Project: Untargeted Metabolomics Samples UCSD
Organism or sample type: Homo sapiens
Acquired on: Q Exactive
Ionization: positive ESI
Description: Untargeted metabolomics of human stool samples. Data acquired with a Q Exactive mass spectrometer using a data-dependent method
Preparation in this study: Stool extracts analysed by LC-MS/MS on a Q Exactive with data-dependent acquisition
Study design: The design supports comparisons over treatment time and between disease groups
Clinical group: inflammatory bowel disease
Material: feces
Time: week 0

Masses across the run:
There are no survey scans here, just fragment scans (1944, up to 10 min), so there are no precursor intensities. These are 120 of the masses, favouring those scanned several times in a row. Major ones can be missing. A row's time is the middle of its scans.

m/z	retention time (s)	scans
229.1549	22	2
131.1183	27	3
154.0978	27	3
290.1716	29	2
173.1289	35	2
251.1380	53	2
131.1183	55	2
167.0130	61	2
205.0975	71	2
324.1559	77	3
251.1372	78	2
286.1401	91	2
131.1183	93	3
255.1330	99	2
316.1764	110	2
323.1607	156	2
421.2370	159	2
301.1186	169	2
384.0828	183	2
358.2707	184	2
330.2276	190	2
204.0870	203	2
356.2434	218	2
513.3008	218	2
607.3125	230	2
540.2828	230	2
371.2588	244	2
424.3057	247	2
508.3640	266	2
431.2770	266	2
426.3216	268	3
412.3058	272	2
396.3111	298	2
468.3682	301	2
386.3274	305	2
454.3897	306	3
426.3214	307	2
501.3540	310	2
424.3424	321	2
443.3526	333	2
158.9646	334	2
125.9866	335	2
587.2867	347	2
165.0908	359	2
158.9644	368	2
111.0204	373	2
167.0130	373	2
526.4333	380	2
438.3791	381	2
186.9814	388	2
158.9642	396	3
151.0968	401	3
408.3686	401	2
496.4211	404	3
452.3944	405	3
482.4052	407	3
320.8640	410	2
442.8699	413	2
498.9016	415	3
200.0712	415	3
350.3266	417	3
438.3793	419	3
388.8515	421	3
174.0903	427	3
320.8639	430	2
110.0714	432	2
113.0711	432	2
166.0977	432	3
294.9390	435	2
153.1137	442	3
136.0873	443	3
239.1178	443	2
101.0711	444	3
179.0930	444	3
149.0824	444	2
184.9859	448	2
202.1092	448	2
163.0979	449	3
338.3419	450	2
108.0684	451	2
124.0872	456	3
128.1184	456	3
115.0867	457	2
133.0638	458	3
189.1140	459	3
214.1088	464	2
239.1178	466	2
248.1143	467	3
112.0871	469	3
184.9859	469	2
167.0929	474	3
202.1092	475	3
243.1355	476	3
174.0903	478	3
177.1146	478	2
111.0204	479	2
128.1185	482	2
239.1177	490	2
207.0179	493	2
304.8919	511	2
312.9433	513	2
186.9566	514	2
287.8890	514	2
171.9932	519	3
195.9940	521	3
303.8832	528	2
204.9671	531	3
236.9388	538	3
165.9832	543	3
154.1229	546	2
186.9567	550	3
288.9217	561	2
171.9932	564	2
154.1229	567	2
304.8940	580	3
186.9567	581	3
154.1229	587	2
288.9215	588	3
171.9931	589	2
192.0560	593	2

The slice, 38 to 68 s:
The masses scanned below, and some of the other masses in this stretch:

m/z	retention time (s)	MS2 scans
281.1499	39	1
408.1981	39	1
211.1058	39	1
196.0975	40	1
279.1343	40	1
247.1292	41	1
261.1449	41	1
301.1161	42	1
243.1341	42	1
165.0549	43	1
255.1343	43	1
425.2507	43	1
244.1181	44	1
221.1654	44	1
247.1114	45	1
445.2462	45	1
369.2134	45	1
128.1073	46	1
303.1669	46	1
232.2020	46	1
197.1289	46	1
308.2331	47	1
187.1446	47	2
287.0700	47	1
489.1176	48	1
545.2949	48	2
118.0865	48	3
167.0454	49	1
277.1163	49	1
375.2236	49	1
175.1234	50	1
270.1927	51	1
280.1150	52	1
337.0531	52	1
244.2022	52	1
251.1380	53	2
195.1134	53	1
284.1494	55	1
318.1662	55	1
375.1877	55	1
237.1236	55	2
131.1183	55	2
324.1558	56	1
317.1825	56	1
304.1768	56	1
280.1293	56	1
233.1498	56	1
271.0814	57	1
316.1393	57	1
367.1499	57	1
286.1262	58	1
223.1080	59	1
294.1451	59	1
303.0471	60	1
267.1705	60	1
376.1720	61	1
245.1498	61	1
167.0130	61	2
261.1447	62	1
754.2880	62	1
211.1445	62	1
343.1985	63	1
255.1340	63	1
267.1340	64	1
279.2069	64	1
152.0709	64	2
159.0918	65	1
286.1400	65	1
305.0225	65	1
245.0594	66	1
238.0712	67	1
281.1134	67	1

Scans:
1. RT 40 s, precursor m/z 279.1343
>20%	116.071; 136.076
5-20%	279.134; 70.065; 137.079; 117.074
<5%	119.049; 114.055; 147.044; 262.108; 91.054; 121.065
Characteristic ions: 136.076 tyrosine immonium. C14H18N2O4, seen as [M+H]+. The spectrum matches tyrosyl-proline, NC(Cc1ccc(O)cc1)C(=O)N1CCCC1C(=O)O (MSI level 2). Belongs to Organic acids and derivatives > Carboxylic acids and derivatives.

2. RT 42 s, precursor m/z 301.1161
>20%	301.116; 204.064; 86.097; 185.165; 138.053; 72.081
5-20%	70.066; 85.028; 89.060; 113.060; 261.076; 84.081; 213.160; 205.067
Elutes with scan 1, and together they fit one molecule, C14H18N2O4, as [M+H]+ there and [M+Na]+ here. The ion is then C14H18N2NaO4+.
Ranked candidates for C14H18N2O4 [M+Na]+: prolyltyrosine, O=C(O)C(Cc1ccc(O)cc1)NC(=O)C1CCCN1 0.16 | tyrosyl-proline, NC(Cc1ccc(O)cc1)C(=O)N1CCCC1C(=O)O 0.10 | something else 0.74

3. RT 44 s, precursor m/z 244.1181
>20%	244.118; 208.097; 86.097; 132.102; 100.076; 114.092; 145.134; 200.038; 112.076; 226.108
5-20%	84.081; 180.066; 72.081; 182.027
Precursor loses H2O to 226.108, 2 H2O to 208.097, C5H8O4 to 112.076. Fragments: 208.097 C11H14NO3+, 132.102 C6H14NO2+, 86.097 C5H12N+. Best ion formula, uncertain: C11H18NO5+. (p = 0.84)

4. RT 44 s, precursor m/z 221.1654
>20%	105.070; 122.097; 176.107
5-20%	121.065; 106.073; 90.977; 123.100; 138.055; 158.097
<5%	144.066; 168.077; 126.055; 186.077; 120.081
Precursor loses C2H7N to 176.107. Assigned ions: 176.107 C11H14NO+, 122.097 C8H12N+, 105.070 C8H9+. Likely formula C13H20N2O ([M+H]+, ion C13H21N2O+). (p = 0.82).
Ranked candidates for C13H20N2O [M+H]+: 4-amino-N-(2-phenylethyl)pentanamide, CC(N)CCC(=O)NCCc1ccccc1 0.10 | something else 0.90

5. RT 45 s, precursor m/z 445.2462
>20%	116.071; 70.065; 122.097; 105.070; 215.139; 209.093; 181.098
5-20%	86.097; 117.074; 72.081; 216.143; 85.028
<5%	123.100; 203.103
Low-mass fragments fit 122.097 C8H12N+, 116.071 C5H10NO2+, 105.070 C8H9+, 86.097 C5H12N+, 70.065 C4H8N+. Commonly read as 70.065 (proline immonium), though other structures fit. Formula: undetermined. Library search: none.

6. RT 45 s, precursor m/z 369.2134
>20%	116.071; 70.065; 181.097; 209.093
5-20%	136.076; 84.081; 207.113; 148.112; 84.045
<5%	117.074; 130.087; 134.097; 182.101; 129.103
Peaks explained: 209.093 C10H13N2O3+, 181.097 C9H13N2O2+, 116.071 C5H10NO2+, 70.065 C4H8N+. Best ion formula, uncertain: C17H29N4O5+. (p = 0.76)

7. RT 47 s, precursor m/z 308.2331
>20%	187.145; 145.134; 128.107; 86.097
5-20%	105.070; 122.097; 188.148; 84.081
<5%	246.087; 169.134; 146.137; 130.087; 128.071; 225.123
Low-mass fragments fit 145.134 C7H17N2O+, 128.107 C7H14NO+, 122.097 C8H12N+, 105.070 C8H9+, 86.097 C5H12N+. Commonly read as 86.097 (leucine or isoleucine immonium), though other structures fit. Ranked ion formulas (unconfirmed): C17H30N3O2+ 0.41. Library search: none.

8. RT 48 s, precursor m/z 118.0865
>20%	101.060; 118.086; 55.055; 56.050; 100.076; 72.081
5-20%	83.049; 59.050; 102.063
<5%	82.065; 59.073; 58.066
Peaks explained: 101.060 C5H9O2+, 100.076 C5H10NO+, 56.050 C3H6N+, 55.055 C4H7+. Formula C5H11NO2, ion [M+H]+. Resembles 5-aminopentanoate (NCCCCC(=O)O) but not peak for peak; possibly an isomer. The spectrum does not separate it from 3-Amino-2,2-dimethylpropanoic acid (CC(C)(CN)C(=O)O). Compound class: Organic acids and derivatives / Carboxylic acids and derivatives.

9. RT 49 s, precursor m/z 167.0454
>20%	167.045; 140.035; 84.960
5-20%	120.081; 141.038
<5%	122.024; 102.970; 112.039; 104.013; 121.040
Peaks explained: 140.035 C6H6NO3+, 122.024 C6H4NO2+. Likely formula C7H6N2O3 ([M+H]+, ion C7H7N2O3+). (p = 0.99). Likely class: Pyridines and derivatives.
Ranked candidates for C7H6N2O3 [M+H]+: 6-carbamoylpyridine-2-carboxylic acid, NC(=O)c1cccc(C(=O)O)n1 0.12 | 2-carbamoylpyridine-4-carboxylic acid, NC(=O)c1cc(C(=O)O)ccn1 0.08 | something else 0.80

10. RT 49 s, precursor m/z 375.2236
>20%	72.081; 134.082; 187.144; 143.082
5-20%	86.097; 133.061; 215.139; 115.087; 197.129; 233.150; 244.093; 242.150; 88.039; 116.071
Peaks explained: 187.144 C9H19N2O2+, 134.082 C5H12NO3+, 72.081 C4H10N+. Best ion formula, uncertain: C16H31N4O6+. (p = 0.69)

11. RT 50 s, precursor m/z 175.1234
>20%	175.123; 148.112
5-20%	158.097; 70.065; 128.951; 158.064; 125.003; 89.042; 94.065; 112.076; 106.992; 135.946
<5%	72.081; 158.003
Ion formula C11H15N2+; adduct and structure open. Possibly formed in the source. (p = 0.96)

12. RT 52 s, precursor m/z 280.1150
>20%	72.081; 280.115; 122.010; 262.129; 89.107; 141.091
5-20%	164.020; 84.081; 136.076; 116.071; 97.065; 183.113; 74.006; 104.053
Low-mass fragments fit 141.091 C8H13O2+, 136.076 C8H10NO+, 89.107 C4H13N2+, 84.081 C5H10N+, 72.081 C4H10N+. Formula: undetermined. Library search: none.

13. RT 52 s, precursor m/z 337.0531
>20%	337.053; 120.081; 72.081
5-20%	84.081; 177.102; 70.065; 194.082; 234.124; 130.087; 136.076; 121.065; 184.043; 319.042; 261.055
Precursor loses H2O to 319.042. Low-mass fragments fit 130.087 C6H12NO2+, 120.081 C8H10N+, 84.081 C5H10N+, 72.081 C4H10N+, 70.065 C4H8N+. Commonly read as 120.081 (phenylalanine immonium), 84.081 (lysine or pipecolate immonium), 70.065 (proline immonium), though other structures fit. Formula: undetermined. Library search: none.

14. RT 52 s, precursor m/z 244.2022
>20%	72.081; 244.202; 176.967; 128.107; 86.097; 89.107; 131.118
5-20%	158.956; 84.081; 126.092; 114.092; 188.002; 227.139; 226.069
Assigned product ions: 131.118 C6H15N2O+, 128.107 C7H14NO+, 89.107 C4H13N2+, 86.097 C5H12N+, 84.081 C5H10N+, 72.081 C4H10N+. Likely formula C12H25N3O2 ([M+H]+, ion C12H26N3O2+). (p = 0.95). Likely class: Carboxylic acids and derivatives.
Ranked candidates for C12H25N3O2 [M+H]+: CC(=O)NC(CC(C)C)C(=O)NCCCCN (in silico) 0.09 | CCC(C)C(NC(C)=O)C(=O)NCCCCN (in silico) 0.05 | something else 0.86

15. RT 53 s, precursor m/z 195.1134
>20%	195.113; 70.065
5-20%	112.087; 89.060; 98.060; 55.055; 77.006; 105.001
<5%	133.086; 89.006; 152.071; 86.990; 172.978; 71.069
Fragments: 152.071 C8H10NO2+, 98.060 C5H8NO+, 70.065 C4H8N+, 55.055 C4H7+. Likely formula C10H14N2O2 ([M+H]+, ion C10H15N2O2+). (p = 0.91).
Ranked candidates for C10H14N2O2 [M+H]+: O=C1C2CCCN2C(=O)C2CCCN12 0.50 | C=CCC1NC(=O)C2CCCN2C1=O 0.04 | O=C1NC2(CCC2)C(=O)N2CCCC12 0.03 | something else 0.43

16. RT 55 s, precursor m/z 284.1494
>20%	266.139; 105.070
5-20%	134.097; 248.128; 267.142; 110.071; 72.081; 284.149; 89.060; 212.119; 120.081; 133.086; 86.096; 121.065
Fragment formulas: 266.139 C14H20NO4+, 134.097 C9H12N+, 105.070 C8H9+. Likely formula C14H21NO5 ([M+H]+, ion C14H22NO5+). (p = 0.87)

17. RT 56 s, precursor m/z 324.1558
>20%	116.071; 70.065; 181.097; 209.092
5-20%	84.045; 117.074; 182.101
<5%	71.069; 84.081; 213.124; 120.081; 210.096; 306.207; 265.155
Fragment formulas: 181.097 C9H13N2O2+, 116.071 C5H10NO2+, 70.065 C4H8N+. Likely formula C15H21N3O5 ([M+H]+, ion C15H22N3O5+). (p = 0.97).
Ranked candidates: O=C1CCC(C(=O)N2CCCC2C(=O)N2CCCC2C(=O)O)N1 as [M+H]+ (in silico) 0.23 | Glu-Pro-Pro, NC(CCC(=O)O)C(=O)N1CCCC1C(=O)N1CCCC1C(=O)O as [M+H-H2O]+ 0.05 | something else 0.72

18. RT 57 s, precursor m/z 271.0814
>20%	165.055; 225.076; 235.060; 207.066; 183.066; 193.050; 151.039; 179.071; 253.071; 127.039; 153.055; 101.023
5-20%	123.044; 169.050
Fragments: 235.060 C12H11O5+, 225.076 C11H13O5+, 207.066 C11H11O4+, 193.050 C10H9O4+, 183.066 C9H11O4+, 165.055 C9H9O3+. Ion formula C12H15O7+; adduct and structure open. (p = 1.00)

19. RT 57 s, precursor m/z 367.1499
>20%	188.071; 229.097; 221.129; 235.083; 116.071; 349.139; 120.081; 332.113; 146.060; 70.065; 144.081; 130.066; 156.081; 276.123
Peaks explained: 229.097 C13H13N2O2+, 221.129 C12H17N2O2+, 188.071 C11H10NO2+, 116.071 C5H10NO2+. Likely formula C17H22N2O7 ([M+H]+, ion C17H23N2O7+). (p = 0.96).
Ranked candidates for C17H22N2O7 [M+H]+: 1-beta-D-Glucopyranosyl-L-tryptophan, NC(Cc1cn(C2OC(CO)C(O)C(O)C2O)c2ccccc12)C(=O)O 0.09 | Tryptophan 2-C-mannoside, NC(Cc1c(C2OC(CO)C(O)C(O)C2O)[nH]c2ccccc12)C(=O)O 0.06 | something else 0.85

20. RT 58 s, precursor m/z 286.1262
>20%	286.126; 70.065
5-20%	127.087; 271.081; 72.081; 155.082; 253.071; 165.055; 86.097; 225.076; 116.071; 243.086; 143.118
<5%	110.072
Low-mass fragments fit 155.082 C7H11N2O2+, 127.087 C6H11N2O+, 86.097 C5H12N+, 72.081 C4H10N+, 70.065 C4H8N+. Commonly read as 86.097 (leucine or isoleucine immonium), 70.065 (proline immonium), though other structures fit. Formula: undetermined. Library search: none.

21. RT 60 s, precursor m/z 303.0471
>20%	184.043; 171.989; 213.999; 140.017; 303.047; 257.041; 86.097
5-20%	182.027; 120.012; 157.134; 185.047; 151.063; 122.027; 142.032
Assigned ions: 184.043 C8H10NO2S+, 171.989 C6H6NOS2+. Likely formula C11H14N2O4S2 ([M+H]+, ion C11H15N2O4S2+). (p = 0.98). Likely class: Carboxylic acids and derivatives.
Ranked candidates for C11H14N2O4S2 [M+H]+: CC(=O)Nc1ccc(O)c(SSCC(N)C(=O)O)c1 (in silico) 0.19 | CC(=O)Nc1ccc(O)cc1SSCC(N)C(=O)O (in silico) 0.03 | something else 0.78

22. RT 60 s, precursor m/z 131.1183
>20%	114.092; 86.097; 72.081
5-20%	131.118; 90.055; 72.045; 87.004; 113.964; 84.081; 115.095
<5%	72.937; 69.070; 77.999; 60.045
Assigned ions: 114.092 C6H12NO+, 86.097 C5H12N+, 72.081 C4H10N+. Ion formula C6H15N2O+; adduct and structure open. (p = 1.00).
Ranked candidates for C6H14N2O [M+H]+: N-acetylputrescine, CC(=O)NCCCCN 0.18 | N-(5-aminopentyl)formamide, NCCCCCNC=O 0.04 | something else 0.78

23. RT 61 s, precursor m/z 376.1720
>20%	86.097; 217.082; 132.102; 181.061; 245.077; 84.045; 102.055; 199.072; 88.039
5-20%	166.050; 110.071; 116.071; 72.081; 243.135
Fragment formulas: 217.082 C8H13N2O5+, 86.097 C5H12N+. Likely formula C15H25N3O8 ([M+H]+, ion C15H26N3O8+). (p = 0.96). Likely class: Polypeptides.
Ranked candidates for C15H25N3O8 [M+H]+: Asp-Glu-Leu, CC(C)CC(NC(=O)C(CCC(=O)O)NC(=O)C(N)CC(=O)O)C(=O)O 0.10 | Asp-Glu-Ile, CCC(C)C(NC(=O)C(CCC(=O)O)NC(=O)C(N)CC(=O)O)C(=O)O 0.07 | Glu-Asp-Ile, CCC(C)C(NC(=O)C(CC(=O)O)NC(=O)C(N)CCC(=O)O)C(=O)O 0.04 | something else 0.79

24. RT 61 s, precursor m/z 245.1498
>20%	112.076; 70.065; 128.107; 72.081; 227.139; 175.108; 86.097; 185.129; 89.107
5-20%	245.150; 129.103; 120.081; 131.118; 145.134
Precursor loses H2O to 227.139, C2H4O2 to 185.129. Peaks explained: 227.139 C11H19N2O3+, 175.108 C7H15N2O3+, 128.107 C7H14NO+, 112.076 C6H10NO+, 72.081 C4H10N+, 70.065 C4H8N+. [M+H]+ of C11H20N2O4; probably CCCC(=O)NCCCC(NC(C)=O)C(=O)O or a near isomer. (p = 0.75).
Ranked candidates for C11H20N2O4 [M+H]+: CCCC(=O)NCCCC(NC(C)=O)C(=O)O 0.24 | CCCC(=O)NC(CCCNC(C)=O)C(=O)O (in silico) 0.07 | something else 0.69

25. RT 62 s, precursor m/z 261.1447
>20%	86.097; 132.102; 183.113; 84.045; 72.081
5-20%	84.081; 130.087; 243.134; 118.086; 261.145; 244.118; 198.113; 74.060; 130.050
Precursor loses H2O to 243.134, C5H7NO3 to 132.102. [M+H]+ of C11H20N2O5; a weak lead is gamma-Glutamylleucine, CC(C)CC(NC(=O)CCC(N)C(=O)O)C(=O)O or something close to it. (p = 0.58). Likely class: Carboxylic acids and derivatives. A better scan would help confirm this.
Ranked candidates for C11H20N2O5 [M+H]+: gamma-Glu-Ile, CCC(C)C(NC(=O)CCC(N)C(=O)O)C(=O)O 0.18 | gamma-Glutamylleucine, CC(C)CC(NC(=O)CCC(N)C(=O)O)C(=O)O 0.18 | 2-[[(4S)-4-amino-4-carboxybutanoyl]amino]hexanoic acid, CCCCC(NC(=O)CCC(N)C(=O)O)C(=O)O 0.03 | something else 0.61

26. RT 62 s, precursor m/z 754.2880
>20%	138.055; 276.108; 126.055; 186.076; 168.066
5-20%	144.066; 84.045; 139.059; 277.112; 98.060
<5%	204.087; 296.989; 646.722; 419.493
[M+H-H2O]+ of C30H49N3O20; a weak lead is CC(=O)NC1C(OC2C(CO)OC(O)C(NC(C)=O)C2OC(C)C(=O)O)OC(CO)C(OC2OC(CO)C(O)C(OC(C)C(=O)O)C2NC(C)=O)C1O or something close to it. (p = 0.52). Likely class: Organooxygen compounds.
Ranked candidates for C30H49N3O20 [M+H-H2O]+: CC(=O)NC1C(OC2C(CO)OC(O)C(NC(C)=O)C2OC(C)C(=O)O)OC(CO)C(OC2OC(CO)C(O)C(OC(C)C(=O)O)C2NC(C)=O)C1O 0.23 | something else 0.77

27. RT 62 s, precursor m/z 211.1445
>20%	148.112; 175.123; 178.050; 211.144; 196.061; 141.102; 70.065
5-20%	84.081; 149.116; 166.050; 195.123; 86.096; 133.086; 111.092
Assigned product ions: 175.123 C11H15N2+, 148.112 C10H14N+, 141.102 C7H13N2O+, 70.065 C4H8N+. Ion formula C11H19N2O2+; adduct and structure open. (p = 0.92)

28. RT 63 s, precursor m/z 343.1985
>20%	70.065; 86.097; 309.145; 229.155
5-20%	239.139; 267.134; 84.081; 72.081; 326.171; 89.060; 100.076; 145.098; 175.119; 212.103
Precursor loses NH3 to 326.171. Fragment formulas: 229.155 C11H21N2O3+, 86.097 C5H12N+, 70.065 C4H8N+. [M+H]+ of C15H26N4O5; a weak lead is Asn-Pro-Ile, CCC(C)C(NC(=O)C1CCCN1C(=O)C(N)CC(N)=O)C(=O)O or something close to it. (p = 0.52).
Ranked candidates for C15H26N4O5 [M+H]+: Asn-Pro-Ile, CCC(C)C(NC(=O)C1CCCN1C(=O)C(N)CC(N)=O)C(=O)O 0.13 | Asn-Pro-Leu, CC(C)CC(NC(=O)C1CCCN1C(=O)C(N)CC(N)=O)C(=O)O 0.08 | something else 0.79

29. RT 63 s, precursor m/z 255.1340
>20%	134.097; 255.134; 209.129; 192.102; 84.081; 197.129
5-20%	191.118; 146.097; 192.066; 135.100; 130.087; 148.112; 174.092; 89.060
Peaks explained: 209.129 C11H17N2O2+, 197.129 C10H17N2O2+, 192.102 C11H14NO2+, 191.118 C11H15N2O+, 134.097 C9H12N+, 84.081 C5H10N+. Ion formula C12H19N2O4+; adduct and structure open. (p = 0.99)

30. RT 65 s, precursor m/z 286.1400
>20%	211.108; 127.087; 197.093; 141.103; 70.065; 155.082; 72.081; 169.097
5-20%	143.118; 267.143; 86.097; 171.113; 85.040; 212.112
Precursor loses C2H5NO2 to 211.108. Fragment formulas: 211.108 C10H15N2O3+, 197.093 C9H13N2O3+, 127.087 C6H11N2O+. Likely formula C12H19N3O5 ([M+H]+, ion C12H20N3O5+). (p = 0.76) Likely class: Carboxylic acids and derivatives.

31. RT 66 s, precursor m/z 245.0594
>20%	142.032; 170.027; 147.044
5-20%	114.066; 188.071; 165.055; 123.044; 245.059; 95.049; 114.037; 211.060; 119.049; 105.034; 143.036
Assigned product ions: 170.027 C7H8NO2S+, 147.044 C9H7O2+, 142.032 C6H8NOS+. Formula C9H12N2O4S ([M+H]+), rings plus double bonds: 5. No structure assigned.

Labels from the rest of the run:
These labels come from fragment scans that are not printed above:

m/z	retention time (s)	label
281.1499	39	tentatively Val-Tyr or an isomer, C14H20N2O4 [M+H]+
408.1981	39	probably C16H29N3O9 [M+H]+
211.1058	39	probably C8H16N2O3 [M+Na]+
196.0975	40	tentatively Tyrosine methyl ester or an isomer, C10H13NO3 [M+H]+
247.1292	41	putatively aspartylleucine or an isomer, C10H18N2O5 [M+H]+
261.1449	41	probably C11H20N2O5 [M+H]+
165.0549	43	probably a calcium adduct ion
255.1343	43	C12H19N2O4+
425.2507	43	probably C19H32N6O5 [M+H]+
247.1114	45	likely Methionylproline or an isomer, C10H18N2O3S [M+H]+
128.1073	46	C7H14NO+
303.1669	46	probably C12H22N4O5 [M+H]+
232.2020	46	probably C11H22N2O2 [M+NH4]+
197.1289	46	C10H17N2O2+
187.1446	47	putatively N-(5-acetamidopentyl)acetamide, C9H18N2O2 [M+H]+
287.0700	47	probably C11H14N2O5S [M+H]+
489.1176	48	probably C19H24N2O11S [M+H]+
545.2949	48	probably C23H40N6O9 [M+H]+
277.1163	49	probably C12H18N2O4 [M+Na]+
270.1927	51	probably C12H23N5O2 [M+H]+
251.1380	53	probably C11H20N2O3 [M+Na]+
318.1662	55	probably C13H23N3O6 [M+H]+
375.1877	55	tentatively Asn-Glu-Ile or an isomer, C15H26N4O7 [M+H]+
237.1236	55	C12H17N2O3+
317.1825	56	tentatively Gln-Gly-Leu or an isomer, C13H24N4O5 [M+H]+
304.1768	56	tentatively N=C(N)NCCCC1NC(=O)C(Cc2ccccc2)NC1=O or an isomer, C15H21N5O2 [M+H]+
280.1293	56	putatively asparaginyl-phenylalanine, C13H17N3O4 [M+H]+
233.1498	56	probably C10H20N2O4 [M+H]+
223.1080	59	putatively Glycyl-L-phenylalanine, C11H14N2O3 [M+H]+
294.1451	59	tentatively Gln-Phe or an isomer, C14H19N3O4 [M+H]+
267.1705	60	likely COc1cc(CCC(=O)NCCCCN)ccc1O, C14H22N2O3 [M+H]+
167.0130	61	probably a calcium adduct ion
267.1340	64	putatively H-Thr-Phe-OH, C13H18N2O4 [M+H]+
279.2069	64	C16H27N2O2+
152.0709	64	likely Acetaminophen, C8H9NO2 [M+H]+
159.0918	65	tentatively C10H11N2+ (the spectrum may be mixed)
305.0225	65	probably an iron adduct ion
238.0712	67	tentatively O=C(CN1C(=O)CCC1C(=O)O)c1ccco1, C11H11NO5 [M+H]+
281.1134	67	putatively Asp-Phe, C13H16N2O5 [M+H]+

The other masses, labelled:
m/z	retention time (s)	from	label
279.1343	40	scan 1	putatively tyrosyl-proline, C14H18N2O4 [M+H]+
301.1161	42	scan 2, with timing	probably [M+Na]+ of the molecule that gives 279.1343 (putatively tyrosyl-proline)
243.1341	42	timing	probably [M+H-H2O]+ of the molecule that gives 261.1449 (C11H20N2O5)
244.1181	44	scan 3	tentatively C11H18NO5+
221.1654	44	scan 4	probably C13H20N2O [M+H]+
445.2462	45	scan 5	no label
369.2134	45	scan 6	tentatively C17H29N4O5+
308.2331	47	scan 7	no label
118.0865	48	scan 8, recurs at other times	tentatively 5-aminopentanoate or an isomer, C5H11NO2 [M+H]+ (perhaps background, or a peak's tail)
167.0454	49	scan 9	probably C7H6N2O3 [M+H]+
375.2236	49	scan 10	tentatively C16H31N4O6+
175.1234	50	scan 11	probably C11H15N2+
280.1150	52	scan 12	no label
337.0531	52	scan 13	no label
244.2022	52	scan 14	probably C12H25N3O2 [M+H]+
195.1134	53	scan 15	probably C10H14N2O2 [M+H]+
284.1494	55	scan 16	probably C14H21NO5 [M+H]+
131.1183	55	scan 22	C6H15N2O+
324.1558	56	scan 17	probably C15H21N3O5 [M+H]+
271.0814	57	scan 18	C12H15O7+
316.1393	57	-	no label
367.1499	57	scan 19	probably C17H22N2O7 [M+H]+
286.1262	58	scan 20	no label
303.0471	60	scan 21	probably C11H14N2O4S2 [M+H]+
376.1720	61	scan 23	probably C15H25N3O8 [M+H]+
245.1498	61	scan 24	likely CCCC(=O)NCCCC(NC(C)=O)C(=O)O or an isomer, C11H20N2O4 [M+H]+
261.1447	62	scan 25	tentatively gamma-Glutamylleucine or an isomer, C11H20N2O5 [M+H]+
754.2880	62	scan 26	tentatively CC(=O)NC1C(OC2C(CO)OC(O)C(NC(C)=O)C2OC(C)C(=O)O)OC(CO)C(OC2OC(CO)C(O)C(OC(C)C(=O)O)C2NC(C)=O)C1O or an isomer, C30H49N3O20 [M+H-H2O]+
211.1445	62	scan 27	C11H19N2O2+
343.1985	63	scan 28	tentatively Asn-Pro-Ile or an isomer, C15H26N4O5 [M+H]+
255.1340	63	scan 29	C12H19N2O4+
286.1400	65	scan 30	probably C12H19N3O5 [M+H]+
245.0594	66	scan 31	probably C9H12N2O4S [M+H]+

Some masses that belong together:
- At 40 s, 2 masses probably come from one molecule, putatively tyrosyl-proline (C14H18N2O4): 279.1343 [M+H]+ and 301.1161 [M+Na]+.
- At 41 s, 2 masses probably come from one molecule, C11H20N2O5: 261.1449 [M+H]+ and 243.1341 [M+H-H2O]+.